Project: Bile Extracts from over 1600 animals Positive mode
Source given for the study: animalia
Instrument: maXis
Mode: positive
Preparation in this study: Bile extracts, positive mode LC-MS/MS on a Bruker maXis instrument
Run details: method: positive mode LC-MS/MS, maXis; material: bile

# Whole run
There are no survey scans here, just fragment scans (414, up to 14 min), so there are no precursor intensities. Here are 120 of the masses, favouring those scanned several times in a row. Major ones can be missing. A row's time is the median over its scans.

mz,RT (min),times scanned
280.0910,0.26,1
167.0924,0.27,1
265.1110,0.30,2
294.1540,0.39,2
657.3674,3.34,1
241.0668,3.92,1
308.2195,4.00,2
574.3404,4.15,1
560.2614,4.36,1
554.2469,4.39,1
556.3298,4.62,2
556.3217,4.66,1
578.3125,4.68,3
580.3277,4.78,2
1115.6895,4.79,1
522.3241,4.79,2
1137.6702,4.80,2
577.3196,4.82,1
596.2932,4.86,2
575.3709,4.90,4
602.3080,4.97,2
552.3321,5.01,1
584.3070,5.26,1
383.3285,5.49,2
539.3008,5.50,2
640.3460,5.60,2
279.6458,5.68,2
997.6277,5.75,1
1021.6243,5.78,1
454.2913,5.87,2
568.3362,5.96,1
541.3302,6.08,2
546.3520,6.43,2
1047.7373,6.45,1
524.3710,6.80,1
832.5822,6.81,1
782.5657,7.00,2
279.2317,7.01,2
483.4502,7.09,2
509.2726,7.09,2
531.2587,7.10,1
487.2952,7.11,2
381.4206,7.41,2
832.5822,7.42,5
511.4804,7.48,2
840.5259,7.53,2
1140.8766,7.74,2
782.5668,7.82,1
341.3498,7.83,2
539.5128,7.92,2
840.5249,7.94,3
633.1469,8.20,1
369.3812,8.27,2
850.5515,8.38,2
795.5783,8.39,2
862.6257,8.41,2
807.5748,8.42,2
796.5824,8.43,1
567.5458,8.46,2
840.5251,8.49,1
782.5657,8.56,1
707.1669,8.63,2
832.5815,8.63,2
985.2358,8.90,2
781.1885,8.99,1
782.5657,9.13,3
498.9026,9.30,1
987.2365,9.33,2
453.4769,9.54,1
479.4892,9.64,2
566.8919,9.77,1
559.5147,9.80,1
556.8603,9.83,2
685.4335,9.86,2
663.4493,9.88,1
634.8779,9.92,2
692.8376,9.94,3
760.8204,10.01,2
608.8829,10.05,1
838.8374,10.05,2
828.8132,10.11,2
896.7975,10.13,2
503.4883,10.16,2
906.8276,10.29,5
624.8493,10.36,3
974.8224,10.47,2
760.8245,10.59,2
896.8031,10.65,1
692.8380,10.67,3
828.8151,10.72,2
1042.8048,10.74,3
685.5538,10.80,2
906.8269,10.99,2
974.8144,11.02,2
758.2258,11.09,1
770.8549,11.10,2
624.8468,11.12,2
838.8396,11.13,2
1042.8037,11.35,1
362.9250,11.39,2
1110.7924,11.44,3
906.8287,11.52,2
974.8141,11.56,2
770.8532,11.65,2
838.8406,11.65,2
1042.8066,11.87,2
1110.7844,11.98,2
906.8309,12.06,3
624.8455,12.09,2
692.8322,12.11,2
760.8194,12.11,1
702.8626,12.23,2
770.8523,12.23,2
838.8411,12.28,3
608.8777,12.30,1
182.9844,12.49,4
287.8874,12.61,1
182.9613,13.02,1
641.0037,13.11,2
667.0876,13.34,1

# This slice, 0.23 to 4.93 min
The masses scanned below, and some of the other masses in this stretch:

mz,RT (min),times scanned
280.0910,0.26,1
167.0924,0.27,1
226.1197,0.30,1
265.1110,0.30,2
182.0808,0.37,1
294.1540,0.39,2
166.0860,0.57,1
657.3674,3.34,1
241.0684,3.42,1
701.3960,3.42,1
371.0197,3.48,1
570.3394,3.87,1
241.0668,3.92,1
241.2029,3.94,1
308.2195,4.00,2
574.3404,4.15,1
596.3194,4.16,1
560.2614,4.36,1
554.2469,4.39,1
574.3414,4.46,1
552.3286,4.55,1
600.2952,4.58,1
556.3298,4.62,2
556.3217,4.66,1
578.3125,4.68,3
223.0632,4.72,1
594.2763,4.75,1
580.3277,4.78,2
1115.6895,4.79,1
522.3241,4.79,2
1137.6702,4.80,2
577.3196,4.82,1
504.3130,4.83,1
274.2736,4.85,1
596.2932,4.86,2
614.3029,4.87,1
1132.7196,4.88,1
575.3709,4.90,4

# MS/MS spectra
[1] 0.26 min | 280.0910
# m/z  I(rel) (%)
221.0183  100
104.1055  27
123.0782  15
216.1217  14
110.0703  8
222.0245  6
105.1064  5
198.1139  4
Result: [M+Na]+ of C8H20NO6P, probably Glycero-3-phosphocholine, C[N+](C)(C)CCOP(=O)([O-])OCC(O)CO. Likely class: Glycerophospholipids.
Chance of each structure for C8H20NO6P [M+Na]+: Glycero-3-phosphocholine, C[N+](C)(C)CCOP(=O)([O-])OCC(O)CO 88%; other 12%
Peak assignments: 104.1055 = C5H14NO+ choline; 123.0782 = C6H12NaO+; 221.0183 = C5H11NaO6P+ from *CCOP(=O)([O-])OCC(O)CO

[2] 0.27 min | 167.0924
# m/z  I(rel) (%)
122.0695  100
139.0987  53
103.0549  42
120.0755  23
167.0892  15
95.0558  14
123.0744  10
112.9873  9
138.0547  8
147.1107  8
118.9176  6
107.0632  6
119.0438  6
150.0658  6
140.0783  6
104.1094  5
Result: Tentative composition C7H11N4O+.
Chance of each structure for C7H10N4O [M+H]+: 4-amino-5-formamidomethyl-2-methylpyrimidine, Cc1ncc(CNC=O)c(N)n1 7%; Cc1cnc(CNC=O)nc1N (in silico) 3%; other 90%
Peak assignments: 122.0695 = C6H8N3+; 139.0987 = C6H11N4+; 150.0658 = C7H8N3O+

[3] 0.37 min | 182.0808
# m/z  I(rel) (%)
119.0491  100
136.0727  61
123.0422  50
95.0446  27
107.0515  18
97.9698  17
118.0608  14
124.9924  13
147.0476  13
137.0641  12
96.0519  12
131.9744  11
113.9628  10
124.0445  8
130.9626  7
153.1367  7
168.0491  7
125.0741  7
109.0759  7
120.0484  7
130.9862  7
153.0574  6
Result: The ion is C9H12NO3+.

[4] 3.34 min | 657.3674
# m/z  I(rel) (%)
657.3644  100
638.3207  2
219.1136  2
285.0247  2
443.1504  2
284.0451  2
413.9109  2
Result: The ion is C28H58NaO15+. Another ion of the same compound would help confirm this.

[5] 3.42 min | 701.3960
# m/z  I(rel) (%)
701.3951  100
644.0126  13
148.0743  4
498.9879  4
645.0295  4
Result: Tentative composition C30H62NaO16+. Another ion of the same compound would help confirm this.

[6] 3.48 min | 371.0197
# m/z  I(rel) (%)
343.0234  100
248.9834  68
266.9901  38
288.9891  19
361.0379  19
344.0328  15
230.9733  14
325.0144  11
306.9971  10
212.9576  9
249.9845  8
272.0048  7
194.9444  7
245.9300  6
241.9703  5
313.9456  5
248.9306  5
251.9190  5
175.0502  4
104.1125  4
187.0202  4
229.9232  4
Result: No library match. Ranked ion formulas (unconfirmed): C10H15N2O9S2+, score 0.19. Precursor loses CO to 343.0234, CH2O2 to 325.0144.

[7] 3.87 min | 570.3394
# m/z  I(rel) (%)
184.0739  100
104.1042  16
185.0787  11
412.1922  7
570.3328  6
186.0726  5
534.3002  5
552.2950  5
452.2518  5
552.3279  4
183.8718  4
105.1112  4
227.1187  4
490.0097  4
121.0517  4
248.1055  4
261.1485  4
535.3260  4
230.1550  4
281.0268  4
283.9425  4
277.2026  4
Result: Tentatively the lipid LPC 18:1;O3 (C26H52NO10P, [M+H]+). This scan alone may not settle the call.
Peak assignments: 552.3279 = C26H51NO9P+; 570.3328 = C26H53NO10P+ (precursor)

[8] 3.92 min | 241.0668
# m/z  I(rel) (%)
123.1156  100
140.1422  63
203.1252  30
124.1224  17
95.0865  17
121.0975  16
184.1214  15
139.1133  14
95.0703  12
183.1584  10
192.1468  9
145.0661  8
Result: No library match. No confident formula. Fragments with one fitting formula: 95.0865 C7H11+.

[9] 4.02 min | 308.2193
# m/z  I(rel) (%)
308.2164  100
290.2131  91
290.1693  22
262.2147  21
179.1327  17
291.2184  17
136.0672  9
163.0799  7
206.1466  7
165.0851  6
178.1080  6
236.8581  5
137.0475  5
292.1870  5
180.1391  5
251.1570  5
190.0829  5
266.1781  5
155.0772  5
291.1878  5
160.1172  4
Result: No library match. Ranked ion formulas (unconfirmed): C18H30NO3+, score 0.43. Precursor loses CH2O2 to 262.2147.

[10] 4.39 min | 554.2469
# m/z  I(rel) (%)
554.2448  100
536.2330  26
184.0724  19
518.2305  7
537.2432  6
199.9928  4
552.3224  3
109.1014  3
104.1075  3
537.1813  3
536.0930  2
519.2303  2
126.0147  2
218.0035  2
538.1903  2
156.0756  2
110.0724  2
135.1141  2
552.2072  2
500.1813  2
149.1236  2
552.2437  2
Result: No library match. Ranked ion formulas (unconfirmed): C27H37N3NaO8+, score 0.34; C29H36N3O8+, score 0.20. Precursor loses H2O to 536.2330. Fragments with one fitting formula: 109.1014 C8H13+, 104.1075 C5H14NO+.

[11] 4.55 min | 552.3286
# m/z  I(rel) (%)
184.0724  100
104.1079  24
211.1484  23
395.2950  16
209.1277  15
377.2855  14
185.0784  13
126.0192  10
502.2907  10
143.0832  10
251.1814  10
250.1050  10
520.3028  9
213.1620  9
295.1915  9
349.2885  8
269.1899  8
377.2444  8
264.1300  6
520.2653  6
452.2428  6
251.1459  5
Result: Tentatively the lipid LPC 18:2;O2 (C26H50NO9P, [M+H]+). This scan alone may not settle the call.
Peak assignments: 104.1079 = C5H14NO+; 126.0192 = C5H4NO3+; 184.0724 = C5H15NO4P+; 209.1277 = C9H22O3P+; 211.1484 = C16H19+; 213.1620 = C16H21+; 250.1050 = C13H16NO4+; 251.1459 = C11H23O6+; 269.1899 = C19H25O+; 295.1915 = C17H27O4+; 377.2444 = C19H38O5P+; 377.2855 = C20H41O6+; 452.2428 = C20H39NO8P+; 502.2907 = C25H45NO7P+; 520.3028 = C25H47NO8P+

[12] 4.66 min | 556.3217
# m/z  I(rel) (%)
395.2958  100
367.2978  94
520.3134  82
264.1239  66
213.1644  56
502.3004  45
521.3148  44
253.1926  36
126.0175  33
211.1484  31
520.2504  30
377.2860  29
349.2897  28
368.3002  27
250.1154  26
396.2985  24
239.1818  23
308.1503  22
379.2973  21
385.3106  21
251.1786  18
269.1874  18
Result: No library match. No confident formula.

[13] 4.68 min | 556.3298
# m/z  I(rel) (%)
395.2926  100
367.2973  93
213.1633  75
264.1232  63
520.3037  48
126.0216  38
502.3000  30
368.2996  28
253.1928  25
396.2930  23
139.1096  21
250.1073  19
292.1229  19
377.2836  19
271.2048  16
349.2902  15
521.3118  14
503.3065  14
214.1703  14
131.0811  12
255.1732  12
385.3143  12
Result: Ion C29H50NO7S+, likely [M+H]+ of C29H49NO7S; structure open. Likely class: Steroids and steroid derivatives.
Peak assignments: 126.0216 = C2H8NO3S+; 213.1633 = C16H21+; 250.1073 = C13H16NO4+; 253.1928 = C19H25+; 255.1732 = C18H23O+; 271.2048 = C19H27O+; 292.1229 = C12H22NO5S+; 367.2973 = C26H39O+; 385.3143 = C23H45O2S+; 395.2926 = C27H39O2+; 502.3000 = C29H44NO4S+; 520.3037 = C29H46NO5S+

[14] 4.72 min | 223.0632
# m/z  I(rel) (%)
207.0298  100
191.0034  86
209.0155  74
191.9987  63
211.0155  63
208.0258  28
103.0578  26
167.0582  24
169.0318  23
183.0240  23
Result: Reads as metal adduct ion.

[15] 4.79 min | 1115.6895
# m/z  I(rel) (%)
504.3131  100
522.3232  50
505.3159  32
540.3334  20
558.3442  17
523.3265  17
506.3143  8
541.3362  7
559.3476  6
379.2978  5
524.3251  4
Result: The ion is C58H103N2O14S2+.

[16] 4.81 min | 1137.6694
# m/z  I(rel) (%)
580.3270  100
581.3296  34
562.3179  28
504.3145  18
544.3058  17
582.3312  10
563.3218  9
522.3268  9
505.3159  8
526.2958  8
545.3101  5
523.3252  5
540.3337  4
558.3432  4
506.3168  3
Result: Tentative composition C58H102N2NaO14S2+. Some main peaks are unassigned, so the spectrum may be mixed.

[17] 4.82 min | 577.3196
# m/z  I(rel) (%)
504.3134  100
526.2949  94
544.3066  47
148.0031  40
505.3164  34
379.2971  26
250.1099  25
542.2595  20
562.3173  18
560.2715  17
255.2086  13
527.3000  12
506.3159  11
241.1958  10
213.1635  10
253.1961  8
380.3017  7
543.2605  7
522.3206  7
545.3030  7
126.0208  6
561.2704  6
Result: Tentative composition C30H50NaO7S+. Another ion of the same compound would help confirm this.
Peak assignments: 213.1635 = C16H21+

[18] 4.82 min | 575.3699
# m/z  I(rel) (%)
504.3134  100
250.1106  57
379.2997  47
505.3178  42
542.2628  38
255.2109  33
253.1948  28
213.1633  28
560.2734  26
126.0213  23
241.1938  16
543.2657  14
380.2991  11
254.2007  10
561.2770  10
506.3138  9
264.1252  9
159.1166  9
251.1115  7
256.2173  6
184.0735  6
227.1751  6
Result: Tentatively CC(CCCC(C)C1CCC2C3C(O)CC4CC(O)CCC4(C)C3CC(O)C12C)C(=O)NCCS(=O)(=O)O or a related isomer (C29H51NO7S, [M+NH4]+). Likely class: Steroids and steroid derivatives.
Chance of each structure for C29H51NO7S [M+NH4]+: CC(CCCC(C)C1CCC2C3C(O)CC4CC(O)CCC4(C)C3CC(O)C12C)C(=O)NCCS(=O)(=O)O 15%; CC(CCCC(C)C1C(O)CC2C3C(O)CC4CC(O)CCC4(C)C3CCC21C)C(=O)NCCS(=O)(=O)O (in silico) 5%; other 80%
Peak assignments: 126.0213 = C2H8NO3S+; 159.1166 = C12H15+; 213.1633 = C16H21+; 227.1751 = C12H23N2O2+; 241.1938 = C18H25+; 250.1106 = C10H20NO4S+; 253.1948 = C19H25+; 264.1252 = C11H22NO4S+; 504.3134 = C29H46NO4S+; 506.3138 = C25H48NO7S+

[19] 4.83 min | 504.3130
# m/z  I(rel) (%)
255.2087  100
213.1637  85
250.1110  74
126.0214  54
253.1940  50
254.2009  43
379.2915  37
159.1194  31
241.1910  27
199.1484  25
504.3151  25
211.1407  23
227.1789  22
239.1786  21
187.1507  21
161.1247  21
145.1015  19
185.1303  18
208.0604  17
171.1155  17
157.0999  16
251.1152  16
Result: Tentative composition C29H46NO4S+. May be an in-source fragment.
Peak assignments: 126.0214 = C2H8NO3S+; 145.1015 = C11H13+; 157.0999 = C12H13+; 159.1194 = C9H19S+; 171.1155 = C13H15+; 185.1303 = C14H17+; 187.1507 = C11H23S+; 199.1484 = C15H19+; 208.0604 = C10H10NO4+; 213.1637 = C16H21+; 227.1789 = C17H23+; 239.1786 = C18H23+; 250.1110 = C10H20NO4S+; 253.1940 = C19H25+; 255.2087 = C19H27+; 504.3151 = C29H46NO4S+ (precursor)

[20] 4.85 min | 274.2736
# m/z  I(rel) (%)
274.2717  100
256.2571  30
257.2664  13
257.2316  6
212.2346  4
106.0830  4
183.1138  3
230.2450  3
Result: Tentative composition C16H36NO2+. This scan alone may not settle the call.

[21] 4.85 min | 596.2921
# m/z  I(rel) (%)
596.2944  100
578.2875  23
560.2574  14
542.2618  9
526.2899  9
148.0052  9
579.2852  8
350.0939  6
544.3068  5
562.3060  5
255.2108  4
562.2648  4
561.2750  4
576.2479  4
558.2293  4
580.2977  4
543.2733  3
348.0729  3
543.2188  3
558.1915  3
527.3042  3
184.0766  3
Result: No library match. No confident formula. Precursor loses H2S to 562.3060, 3 H2O to 542.2618.

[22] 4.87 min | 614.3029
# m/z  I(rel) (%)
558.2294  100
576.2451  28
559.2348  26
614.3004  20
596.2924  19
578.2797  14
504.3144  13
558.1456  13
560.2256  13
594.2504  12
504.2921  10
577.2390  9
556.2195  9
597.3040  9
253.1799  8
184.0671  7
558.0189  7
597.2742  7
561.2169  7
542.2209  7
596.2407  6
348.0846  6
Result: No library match. Ranked ion formulas (unconfirmed): C37H39F3N3O2+, score 0.98. The first would be C37H38F3N3O2 as [M+H]+. Assuming C37H39F3N3O2+: assigned ions: 597.2742 C37H36F3N2O2+, 596.2924 C37H37F3N3O+, 578.2797 C37H35F3N3+, 558.2294 C33H31F3N3O2+, 556.2195 C33H29F3N3O2+, 348.0846 C21H12F2NO2+. Precursor loses H2O to 596.2924, 2 H2O to 578.2797.

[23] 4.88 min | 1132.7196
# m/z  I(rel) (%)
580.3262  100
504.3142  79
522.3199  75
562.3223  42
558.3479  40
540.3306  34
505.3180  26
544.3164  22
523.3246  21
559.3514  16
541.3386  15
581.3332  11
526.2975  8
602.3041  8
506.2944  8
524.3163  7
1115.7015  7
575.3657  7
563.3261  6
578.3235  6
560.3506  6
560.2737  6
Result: The ion is C58H106N3O14S2+. Another ion of the same compound would help confirm this. Some main peaks are unassigned, so the spectrum may be mixed.

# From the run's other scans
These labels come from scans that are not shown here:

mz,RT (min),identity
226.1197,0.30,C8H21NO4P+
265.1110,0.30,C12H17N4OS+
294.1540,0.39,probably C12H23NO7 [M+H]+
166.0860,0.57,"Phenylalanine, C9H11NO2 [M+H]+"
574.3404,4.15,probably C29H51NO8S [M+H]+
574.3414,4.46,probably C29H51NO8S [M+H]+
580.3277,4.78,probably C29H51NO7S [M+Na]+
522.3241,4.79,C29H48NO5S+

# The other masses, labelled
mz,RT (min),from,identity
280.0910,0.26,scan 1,"likely Glycero-3-phosphocholine, C8H20NO6P [M+Na]+"
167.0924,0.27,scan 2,tentatively C7H11N4O+
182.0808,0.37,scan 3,probably C9H12NO3+
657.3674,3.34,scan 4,probably C28H58NaO15+
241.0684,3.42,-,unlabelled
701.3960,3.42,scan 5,tentatively C30H62NaO16+
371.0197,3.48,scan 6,unlabelled
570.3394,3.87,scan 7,"tentatively LPC 18:1;O3, C26H52NO10P [M+H]+"
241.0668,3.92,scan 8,unlabelled
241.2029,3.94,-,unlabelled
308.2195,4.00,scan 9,unlabelled
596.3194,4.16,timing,probably [M+Na]+ of the molecule that gives 574.3404 (C29H51NO8S)
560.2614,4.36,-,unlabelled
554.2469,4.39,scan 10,unlabelled
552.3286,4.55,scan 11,"tentatively LPC 18:2;O2, C26H50NO9P [M+H]+"
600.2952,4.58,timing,probably [M+2Na-H]+ of the molecule that gives 556.3298 (C29H49NO7S)
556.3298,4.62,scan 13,probably C29H49NO7S [M+H]+
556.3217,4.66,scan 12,unlabelled
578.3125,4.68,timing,probably [M+Na]+ of the molecule that gives 556.3298 (C29H49NO7S)
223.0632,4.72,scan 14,probably a metal adduct ion
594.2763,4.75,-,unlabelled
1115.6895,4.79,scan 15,probably C58H103N2O14S2+
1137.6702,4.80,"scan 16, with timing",probably [2M+Na]+ of the molecule that gives 580.3277 (C29H51NO7S)
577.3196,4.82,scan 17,tentatively C30H50NaO7S+
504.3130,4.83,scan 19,tentatively C29H46NO4S+
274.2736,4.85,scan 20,tentatively C16H36NO2+
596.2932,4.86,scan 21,unlabelled
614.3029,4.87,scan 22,unlabelled
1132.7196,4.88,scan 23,probably C58H106N3O14S2+ (the spectrum may be mixed)
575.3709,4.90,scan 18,"tentatively CC(CCCC(C)C1CCC2C3C(O)CC4CC(O)CCC4(C)C3CC(O)C12C)C(=O)NCCS(=O)(=O)O or an isomer, C29H51NO7S [M+NH4]+"

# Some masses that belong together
- At 4.15 min, 2 masses probably come from one molecule, C29H51NO8S: 574.3404 [M+H]+ and 596.3194 [M+Na]+.
- At 4.62 min, 3 masses probably come from one molecule, C29H49NO7S: 556.3298 [M+H]+, 578.3125 [M+Na]+ and 600.2952 [M+2Na-H]+.
- At 4.78 min, 2 masses probably come from one molecule, C29H51NO7S: 580.3277 [M+Na]+ and 1137.6702 [2M+Na]+.